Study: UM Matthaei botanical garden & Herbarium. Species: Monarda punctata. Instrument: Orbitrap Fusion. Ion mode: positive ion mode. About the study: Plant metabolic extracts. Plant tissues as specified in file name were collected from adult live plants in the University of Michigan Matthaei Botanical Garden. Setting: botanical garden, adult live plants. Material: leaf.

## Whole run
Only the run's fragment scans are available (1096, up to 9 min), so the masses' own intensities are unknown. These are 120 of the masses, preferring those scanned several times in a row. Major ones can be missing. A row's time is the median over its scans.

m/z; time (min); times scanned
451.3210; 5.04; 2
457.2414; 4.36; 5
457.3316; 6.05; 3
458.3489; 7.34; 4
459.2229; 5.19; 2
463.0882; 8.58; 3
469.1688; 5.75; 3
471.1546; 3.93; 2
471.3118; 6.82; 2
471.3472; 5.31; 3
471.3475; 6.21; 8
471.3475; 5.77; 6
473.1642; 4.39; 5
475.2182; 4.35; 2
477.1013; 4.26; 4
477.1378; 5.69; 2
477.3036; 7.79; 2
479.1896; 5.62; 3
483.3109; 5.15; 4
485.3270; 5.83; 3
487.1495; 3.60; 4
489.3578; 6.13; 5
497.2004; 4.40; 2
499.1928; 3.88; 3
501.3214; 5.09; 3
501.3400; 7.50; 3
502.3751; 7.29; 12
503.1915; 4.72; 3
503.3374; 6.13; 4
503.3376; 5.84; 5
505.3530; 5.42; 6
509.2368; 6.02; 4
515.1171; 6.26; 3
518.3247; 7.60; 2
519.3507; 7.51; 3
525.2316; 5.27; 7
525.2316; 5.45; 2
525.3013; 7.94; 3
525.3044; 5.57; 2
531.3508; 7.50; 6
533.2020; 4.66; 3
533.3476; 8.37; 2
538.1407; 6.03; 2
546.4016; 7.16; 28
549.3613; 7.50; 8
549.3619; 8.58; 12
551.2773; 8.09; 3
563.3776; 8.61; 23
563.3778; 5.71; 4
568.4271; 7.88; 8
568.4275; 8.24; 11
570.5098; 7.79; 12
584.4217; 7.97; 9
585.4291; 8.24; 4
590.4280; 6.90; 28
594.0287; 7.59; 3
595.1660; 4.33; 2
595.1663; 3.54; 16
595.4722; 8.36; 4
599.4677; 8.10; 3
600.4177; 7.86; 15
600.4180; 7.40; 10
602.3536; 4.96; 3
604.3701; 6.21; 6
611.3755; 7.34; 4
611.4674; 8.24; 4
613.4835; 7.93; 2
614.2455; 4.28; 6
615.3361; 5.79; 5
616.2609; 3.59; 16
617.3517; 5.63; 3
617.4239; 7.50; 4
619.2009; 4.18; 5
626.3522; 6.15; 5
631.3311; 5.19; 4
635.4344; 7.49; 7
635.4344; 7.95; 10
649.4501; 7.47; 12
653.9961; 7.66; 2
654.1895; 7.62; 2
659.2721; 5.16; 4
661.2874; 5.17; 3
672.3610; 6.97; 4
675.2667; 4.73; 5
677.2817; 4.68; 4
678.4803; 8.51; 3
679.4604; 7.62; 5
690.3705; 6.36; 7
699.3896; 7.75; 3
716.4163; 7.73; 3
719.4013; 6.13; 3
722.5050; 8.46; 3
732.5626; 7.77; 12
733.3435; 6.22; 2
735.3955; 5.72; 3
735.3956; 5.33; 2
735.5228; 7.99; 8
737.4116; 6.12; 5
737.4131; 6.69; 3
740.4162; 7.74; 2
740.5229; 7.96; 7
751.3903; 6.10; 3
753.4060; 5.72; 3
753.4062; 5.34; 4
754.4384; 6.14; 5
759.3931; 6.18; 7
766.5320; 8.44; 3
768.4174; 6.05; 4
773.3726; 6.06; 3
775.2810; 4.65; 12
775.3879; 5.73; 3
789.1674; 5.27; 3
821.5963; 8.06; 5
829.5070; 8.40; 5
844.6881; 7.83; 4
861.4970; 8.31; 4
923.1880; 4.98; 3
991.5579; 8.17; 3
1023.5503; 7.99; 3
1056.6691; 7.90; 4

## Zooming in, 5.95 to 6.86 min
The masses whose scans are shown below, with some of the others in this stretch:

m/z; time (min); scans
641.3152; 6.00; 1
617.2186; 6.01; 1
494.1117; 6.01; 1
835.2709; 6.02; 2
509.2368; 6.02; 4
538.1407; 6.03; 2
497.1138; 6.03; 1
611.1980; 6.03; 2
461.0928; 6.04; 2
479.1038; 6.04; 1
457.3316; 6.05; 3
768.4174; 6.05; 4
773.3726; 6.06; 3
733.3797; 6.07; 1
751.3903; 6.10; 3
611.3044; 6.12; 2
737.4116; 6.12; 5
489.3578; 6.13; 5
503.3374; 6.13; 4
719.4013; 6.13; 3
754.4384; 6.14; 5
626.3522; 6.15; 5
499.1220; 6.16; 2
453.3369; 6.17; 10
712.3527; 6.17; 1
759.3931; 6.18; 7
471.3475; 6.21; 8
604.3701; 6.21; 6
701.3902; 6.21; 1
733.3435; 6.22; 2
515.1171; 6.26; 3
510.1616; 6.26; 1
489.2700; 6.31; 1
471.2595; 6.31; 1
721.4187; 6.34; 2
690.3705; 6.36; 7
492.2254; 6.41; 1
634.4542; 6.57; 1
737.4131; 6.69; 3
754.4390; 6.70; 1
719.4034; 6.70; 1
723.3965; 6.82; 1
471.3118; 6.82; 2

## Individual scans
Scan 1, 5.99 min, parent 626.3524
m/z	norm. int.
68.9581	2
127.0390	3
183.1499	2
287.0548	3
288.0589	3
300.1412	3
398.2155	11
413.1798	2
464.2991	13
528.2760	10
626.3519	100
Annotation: Neutral losses: C6H10O5 to 464.2991. Ion C30H53NNaO11+, likely [M+Na]+ of C30H53NO11; structure open. A better scan would help confirm this.

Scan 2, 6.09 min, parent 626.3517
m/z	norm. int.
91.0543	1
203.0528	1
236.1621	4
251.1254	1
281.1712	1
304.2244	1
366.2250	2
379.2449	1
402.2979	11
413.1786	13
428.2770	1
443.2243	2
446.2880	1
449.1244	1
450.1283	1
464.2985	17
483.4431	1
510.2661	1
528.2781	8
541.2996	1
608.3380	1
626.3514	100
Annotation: Neutral losses: C6H10O5 to 464.2985. Ion C30H53NNaO11+, likely [M+Na]+ of C30H53NO11; structure open.

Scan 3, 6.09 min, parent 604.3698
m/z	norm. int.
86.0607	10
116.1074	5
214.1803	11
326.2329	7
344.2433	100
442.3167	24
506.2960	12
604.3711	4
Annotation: Elutes with scan 1, and the two masses fit one molecule, C30H53NO11, as [M+Na]+ there and [M+H]+ here. The ion is then C30H54NO11+.

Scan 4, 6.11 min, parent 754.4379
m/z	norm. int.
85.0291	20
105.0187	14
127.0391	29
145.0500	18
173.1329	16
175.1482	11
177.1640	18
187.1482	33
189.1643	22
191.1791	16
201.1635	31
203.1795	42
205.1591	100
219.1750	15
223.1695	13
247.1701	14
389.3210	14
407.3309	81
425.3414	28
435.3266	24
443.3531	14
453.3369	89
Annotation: Ion C39H64NO13+, likely [M+NH4]+ of C39H60O13; structure open. Class: Prenol lipids.

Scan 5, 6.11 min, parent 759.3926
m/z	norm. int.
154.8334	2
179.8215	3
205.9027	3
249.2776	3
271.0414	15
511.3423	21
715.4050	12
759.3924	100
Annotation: Appears at about the same time as scan 4, and together they fit one molecule, C39H60O13, as [M+NH4]+ there and [M+Na]+ here. The ion is then C39H60NaO13+.

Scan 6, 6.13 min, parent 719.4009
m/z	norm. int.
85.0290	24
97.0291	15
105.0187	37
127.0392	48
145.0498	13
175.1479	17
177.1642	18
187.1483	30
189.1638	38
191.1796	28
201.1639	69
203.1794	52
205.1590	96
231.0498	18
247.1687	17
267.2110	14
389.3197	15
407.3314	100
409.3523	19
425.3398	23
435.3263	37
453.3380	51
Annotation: Elutes with scan 4, and the two masses fit one molecule, C39H60O13, as [M+NH4]+ there and [M+H-H2O]+ here. The ion is then C39H59O12+.

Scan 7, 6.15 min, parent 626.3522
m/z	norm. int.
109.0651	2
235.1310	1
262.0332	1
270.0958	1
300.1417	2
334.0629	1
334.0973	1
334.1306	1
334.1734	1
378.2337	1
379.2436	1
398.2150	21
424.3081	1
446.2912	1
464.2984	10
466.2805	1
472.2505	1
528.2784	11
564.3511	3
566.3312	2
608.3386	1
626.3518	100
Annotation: Neutral losses: C6H10O5 to 464.2984. Ion C30H53NNaO11+, likely [M+Na]+ of C30H53NO11; structure open. A better scan would help confirm this.

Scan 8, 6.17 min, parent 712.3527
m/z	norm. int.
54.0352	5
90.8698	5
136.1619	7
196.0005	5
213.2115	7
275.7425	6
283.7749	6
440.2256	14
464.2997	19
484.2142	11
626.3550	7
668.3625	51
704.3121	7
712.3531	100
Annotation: Neutral losses: CO2 to 668.3625. Ion formula probably C33H55NNaO14+. Another ion of the same compound would help confirm this.

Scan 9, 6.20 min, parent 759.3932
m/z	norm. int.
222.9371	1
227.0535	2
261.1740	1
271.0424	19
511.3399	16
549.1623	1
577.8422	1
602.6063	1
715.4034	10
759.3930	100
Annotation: Appears at about the same time as scan 4, and the two masses fit one molecule, C39H60O13, as [M+NH4]+ there and [M+Na]+ here. The ion is then C39H60NaO13+.

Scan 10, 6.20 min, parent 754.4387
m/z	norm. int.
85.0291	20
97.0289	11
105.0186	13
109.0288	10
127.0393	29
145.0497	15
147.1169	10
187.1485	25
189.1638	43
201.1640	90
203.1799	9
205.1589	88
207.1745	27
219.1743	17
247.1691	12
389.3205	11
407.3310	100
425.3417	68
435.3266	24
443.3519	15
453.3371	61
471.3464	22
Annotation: Ion C39H64NO13+, likely [M+NH4]+ of C39H60O13; structure open. Class: Prenol lipids.

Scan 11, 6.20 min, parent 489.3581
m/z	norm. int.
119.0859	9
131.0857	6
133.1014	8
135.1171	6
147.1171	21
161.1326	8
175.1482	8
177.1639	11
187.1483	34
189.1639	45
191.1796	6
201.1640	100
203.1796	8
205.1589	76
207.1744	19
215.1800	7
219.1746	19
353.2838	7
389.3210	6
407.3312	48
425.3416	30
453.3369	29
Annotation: Formula C30H48O5, ion [M+H]+. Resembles euscaphic acid (CC1CCC2(C(=O)O)CCC3(C)C(=CCC4C5(C)CC(O)C(O)C(C)(C)C5CCC43C)C2C1(C)O) but not peak for peak; possibly an isomer. The spectrum does not separate it from arjunic acid (CC1(C)CCC2(C(=O)O)CCC3(C)C(=CCC4C5(C)CC(O)C(O)C(C)(C)C5CCC43C)C2C1O).

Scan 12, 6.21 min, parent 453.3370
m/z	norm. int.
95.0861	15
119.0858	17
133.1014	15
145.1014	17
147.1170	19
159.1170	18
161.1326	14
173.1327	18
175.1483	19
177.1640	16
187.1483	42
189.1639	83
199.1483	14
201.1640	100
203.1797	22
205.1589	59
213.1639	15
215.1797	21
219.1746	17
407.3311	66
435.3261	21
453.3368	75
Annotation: Composition C30H45O3+; not identified further. Class: Prenol lipids.

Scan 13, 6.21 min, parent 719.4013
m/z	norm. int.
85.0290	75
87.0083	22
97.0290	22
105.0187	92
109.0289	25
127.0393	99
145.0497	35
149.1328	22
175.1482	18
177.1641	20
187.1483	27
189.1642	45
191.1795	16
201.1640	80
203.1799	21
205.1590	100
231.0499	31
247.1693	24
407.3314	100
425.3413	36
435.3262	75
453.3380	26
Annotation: Comes out with scan 4, and the two masses fit one molecule, C39H60O13, as [M+NH4]+ there and [M+H-H2O]+ here. The ion is then C39H59O12+.

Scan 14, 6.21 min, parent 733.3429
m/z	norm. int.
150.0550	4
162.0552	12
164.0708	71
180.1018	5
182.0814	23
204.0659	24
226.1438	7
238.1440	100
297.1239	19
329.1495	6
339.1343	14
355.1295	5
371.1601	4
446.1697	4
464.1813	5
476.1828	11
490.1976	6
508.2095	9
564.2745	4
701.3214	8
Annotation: Ion formula probably C38H53O14+. A better scan would help confirm this. Much of the strong signal is not assigned to this ion.

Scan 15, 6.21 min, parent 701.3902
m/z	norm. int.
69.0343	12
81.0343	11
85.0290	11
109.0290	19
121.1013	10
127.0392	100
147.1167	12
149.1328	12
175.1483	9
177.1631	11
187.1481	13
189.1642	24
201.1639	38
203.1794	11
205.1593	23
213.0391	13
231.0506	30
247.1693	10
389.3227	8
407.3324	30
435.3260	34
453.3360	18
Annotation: Appears at about the same time as scan 4, and together they fit one molecule, C39H60O13, as [M+NH4]+ there and [M+H-2H2O]+ here. From this scan alone: Ion formula probably C37H58NaO11+. Another ion of the same compound would help confirm this.

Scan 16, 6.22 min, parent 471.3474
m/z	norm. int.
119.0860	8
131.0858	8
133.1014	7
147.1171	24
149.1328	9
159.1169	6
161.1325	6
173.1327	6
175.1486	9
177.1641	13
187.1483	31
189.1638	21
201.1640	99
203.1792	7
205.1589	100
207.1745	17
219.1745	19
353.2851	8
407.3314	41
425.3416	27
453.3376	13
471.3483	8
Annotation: Appears at about the same time as scan 11, and the two masses fit one molecule, C30H48O5, as [M+H]+ there and [M+H-H2O]+ here. That would make the ion C30H47O4+.

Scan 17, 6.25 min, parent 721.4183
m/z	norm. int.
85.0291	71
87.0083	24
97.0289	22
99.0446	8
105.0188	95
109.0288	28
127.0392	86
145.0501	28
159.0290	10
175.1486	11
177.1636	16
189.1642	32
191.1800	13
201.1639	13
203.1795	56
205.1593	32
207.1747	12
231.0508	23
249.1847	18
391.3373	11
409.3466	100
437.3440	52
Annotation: Ion formula probably C39H61O12+. A better scan would help confirm this.

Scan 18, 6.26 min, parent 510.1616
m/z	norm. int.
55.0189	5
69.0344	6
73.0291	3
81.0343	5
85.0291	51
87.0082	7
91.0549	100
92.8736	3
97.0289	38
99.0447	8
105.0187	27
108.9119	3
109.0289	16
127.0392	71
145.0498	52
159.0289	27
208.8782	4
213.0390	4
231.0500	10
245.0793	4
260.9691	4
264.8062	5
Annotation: Ion C23H28NO12+, likely [M+NH4]+ of C23H24O12; structure open.

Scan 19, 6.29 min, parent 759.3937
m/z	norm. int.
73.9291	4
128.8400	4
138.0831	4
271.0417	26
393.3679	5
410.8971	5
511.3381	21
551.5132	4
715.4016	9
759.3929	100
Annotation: Appears at about the same time as scan 4, and the two masses fit one molecule, C39H60O13, as [M+NH4]+ there and [M+Na]+ here. So this ion is probably C39H60NaO13+.

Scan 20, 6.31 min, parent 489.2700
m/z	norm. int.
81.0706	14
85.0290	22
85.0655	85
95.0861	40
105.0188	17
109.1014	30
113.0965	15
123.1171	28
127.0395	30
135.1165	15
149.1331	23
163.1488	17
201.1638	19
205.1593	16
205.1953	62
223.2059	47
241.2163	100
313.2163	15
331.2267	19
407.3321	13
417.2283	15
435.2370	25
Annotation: Ion C24H41O10+, likely [M+H]+ of C24H40O10; structure open.

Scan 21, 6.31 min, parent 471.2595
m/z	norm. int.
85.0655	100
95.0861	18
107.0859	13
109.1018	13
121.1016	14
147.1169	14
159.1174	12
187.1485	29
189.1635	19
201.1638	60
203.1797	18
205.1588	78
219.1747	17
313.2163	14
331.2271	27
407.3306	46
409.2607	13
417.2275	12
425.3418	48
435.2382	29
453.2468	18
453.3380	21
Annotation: Elutes with scan 20, and the two masses fit one molecule, C24H40O10, as [M+H]+ there and [M+H-H2O]+ here. So this ion is probably C24H39O9+.

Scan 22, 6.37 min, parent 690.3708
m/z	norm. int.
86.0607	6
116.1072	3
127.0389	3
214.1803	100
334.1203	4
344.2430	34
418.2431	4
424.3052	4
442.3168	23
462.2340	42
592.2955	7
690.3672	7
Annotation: Ion formula probably C33H56NO14+. A better scan would help confirm this.

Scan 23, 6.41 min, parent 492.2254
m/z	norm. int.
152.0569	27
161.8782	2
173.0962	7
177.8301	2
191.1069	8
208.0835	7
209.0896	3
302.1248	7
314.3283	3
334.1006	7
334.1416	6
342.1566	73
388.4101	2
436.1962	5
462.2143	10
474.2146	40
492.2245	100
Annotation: Neutral losses: H2O to 474.2146, CH2O to 462.2143. Ion formula probably C26H30N5O5+. A better scan would help confirm this.

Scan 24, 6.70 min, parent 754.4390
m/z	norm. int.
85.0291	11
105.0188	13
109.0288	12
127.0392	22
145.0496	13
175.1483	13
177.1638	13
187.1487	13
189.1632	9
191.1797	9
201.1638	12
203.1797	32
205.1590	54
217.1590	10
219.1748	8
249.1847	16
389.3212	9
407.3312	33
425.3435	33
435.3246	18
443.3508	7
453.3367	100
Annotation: Ion C39H64NO13+, likely [M+NH4]+ of C39H60O13; structure open. Class: Prenol lipids.

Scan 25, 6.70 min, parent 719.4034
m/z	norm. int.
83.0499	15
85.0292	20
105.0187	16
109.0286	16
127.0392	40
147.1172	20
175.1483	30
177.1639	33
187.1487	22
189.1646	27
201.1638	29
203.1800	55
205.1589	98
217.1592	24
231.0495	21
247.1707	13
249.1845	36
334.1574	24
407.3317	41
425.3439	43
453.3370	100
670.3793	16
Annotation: Appears at about the same time as scan 24, and together they fit one molecule, C39H60O13, as [M+NH4]+ there and [M+H-H2O]+ here. Without that clue: Fragments with one fitting formula: 147.1172 C11H15+, 127.0392 C6H7O3+, 109.0286 C6H5O2+, 105.0187 C3H5O4+, 85.0292 C4H5O2+.

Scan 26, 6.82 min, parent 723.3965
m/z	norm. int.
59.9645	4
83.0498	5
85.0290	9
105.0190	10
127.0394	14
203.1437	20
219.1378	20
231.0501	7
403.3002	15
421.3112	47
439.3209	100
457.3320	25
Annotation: Ion C38H59O13+, likely [M+H]+ of C38H58O13; structure open.

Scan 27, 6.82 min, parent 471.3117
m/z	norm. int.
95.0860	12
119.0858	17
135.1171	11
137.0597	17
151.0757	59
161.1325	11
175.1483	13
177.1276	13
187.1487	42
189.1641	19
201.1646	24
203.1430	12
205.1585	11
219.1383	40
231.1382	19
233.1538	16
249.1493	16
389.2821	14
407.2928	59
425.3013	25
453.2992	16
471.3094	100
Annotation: Ion C29H43O5+, likely [M+H]+ of C29H42O5; structure open.

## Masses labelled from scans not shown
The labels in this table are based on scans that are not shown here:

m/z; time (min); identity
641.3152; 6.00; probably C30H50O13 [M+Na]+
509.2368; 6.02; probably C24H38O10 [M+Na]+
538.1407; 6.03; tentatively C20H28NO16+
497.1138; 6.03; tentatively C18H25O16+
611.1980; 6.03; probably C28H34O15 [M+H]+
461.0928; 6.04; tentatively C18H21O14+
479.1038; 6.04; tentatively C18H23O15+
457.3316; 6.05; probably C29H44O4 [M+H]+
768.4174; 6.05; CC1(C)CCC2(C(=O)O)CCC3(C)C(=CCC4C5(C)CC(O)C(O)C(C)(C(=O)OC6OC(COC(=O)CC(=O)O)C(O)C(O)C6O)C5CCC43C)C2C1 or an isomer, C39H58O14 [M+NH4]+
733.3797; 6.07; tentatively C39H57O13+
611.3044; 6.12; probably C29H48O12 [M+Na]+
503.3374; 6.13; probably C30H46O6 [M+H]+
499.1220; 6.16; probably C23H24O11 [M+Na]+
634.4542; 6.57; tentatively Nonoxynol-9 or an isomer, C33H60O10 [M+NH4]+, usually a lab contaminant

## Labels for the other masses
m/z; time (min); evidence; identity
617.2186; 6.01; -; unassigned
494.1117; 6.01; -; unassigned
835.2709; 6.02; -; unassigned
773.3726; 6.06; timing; probably [M+Na]+ of the molecule that gives 768.4174 (C39H58O14)
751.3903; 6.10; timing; probably [M+H]+ of the molecule that gives 768.4174 (C39H58O14)
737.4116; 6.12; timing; probably [M+H]+ of the molecule that gives 754.4384 (C39H60O13)
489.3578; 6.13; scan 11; tentatively euscaphic acid or an isomer, C30H48O5 [M+H]+
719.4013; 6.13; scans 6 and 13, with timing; probably [M+H-H2O]+ of the molecule that gives 754.4384 (C39H60O13)
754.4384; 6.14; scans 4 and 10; probably C39H60O13 [M+NH4]+
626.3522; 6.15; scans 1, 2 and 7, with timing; probably [M+Na]+ of the molecule that gives 604.3701 (C30H53NO11)
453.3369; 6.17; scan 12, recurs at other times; C30H45O3+ (perhaps background, or a peak's tail)
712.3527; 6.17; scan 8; tentatively C33H55NNaO14+
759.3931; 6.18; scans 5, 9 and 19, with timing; probably [M+Na]+ of the molecule that gives 754.4384 (C39H60O13)
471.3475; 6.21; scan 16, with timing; probably [M+H-H2O]+ of the molecule that gives 489.3578 (tentatively euscaphic acid or an isomer)
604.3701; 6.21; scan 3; probably C30H53NO11 [M+H]+
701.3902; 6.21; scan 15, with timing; tentatively C37H58NaO11+, though it may just be [M+H-2H2O]+ of the molecule that gives 754.4384 (C39H60O13)
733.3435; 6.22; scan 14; tentatively C38H53O14+ (the spectrum may be mixed)
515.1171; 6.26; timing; probably [M+Na]+ of the molecule that gives 510.1616 (C23H24O12)
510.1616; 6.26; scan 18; probably C23H24O12 [M+NH4]+
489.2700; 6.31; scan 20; probably C24H40O10 [M+H]+
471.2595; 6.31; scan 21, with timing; probably [M+H-H2O]+ of the molecule that gives 489.2700 (C24H40O10)
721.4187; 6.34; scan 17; tentatively C39H61O12+
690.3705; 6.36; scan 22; tentatively C33H56NO14+
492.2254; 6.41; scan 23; tentatively C26H30N5O5+
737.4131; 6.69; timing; probably [M+H]+ of the molecule that gives 754.4390 (C39H60O13)
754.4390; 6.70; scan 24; probably C39H60O13 [M+NH4]+
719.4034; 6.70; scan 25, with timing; probably [M+H-H2O]+ of the molecule that gives 754.4390 (C39H60O13)
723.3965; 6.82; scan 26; probably C38H58O13 [M+H]+
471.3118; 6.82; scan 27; probably C29H42O5 [M+H]+

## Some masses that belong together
- At 6.05 min, 3 masses probably come from one molecule, CC1(C)CCC2(C(=O)O)CCC3(C)C(=CCC4C5(C)CC(O)C(O)C(C)(C(=O)OC6OC(COC(=O)CC(=O)O)C(O)C(O)C6O)C5CCC43C)C2C1 or an isomer (C39H58O14): 768.4174 [M+NH4]+, 751.3903 [M+H]+ and 773.3726 [M+Na]+.
- At 6.13 min, 2 masses probably come from one molecule, tentatively euscaphic acid or an isomer (C30H48O5): 489.3578 [M+H]+ and 471.3475 [M+H-H2O]+.
- At 6.14 min, 4 masses probably come from one molecule, C39H60O13: 754.4384 [M+NH4]+, 737.4116 [M+H]+, 759.3931 [M+Na]+ and 719.4013 [M+H-H2O]+.
- At 6.21 min, 2 masses probably come from one molecule, C30H53NO11: 604.3701 [M+H]+ and 626.3522 [M+Na]+.
- At 6.26 min, 2 masses probably come from one molecule, C23H24O12: 510.1616 [M+NH4]+ and 515.1171 [M+Na]+.
- At 6.31 min, 2 masses probably come from one molecule, C24H40O10: 489.2700 [M+H]+ and 471.2595 [M+H-H2O]+.
- At 6.70 min, 3 masses probably come from one molecule, C39H60O13: 754.4390 [M+NH4]+, 737.4131 [M+H]+ and 719.4034 [M+H-H2O]+.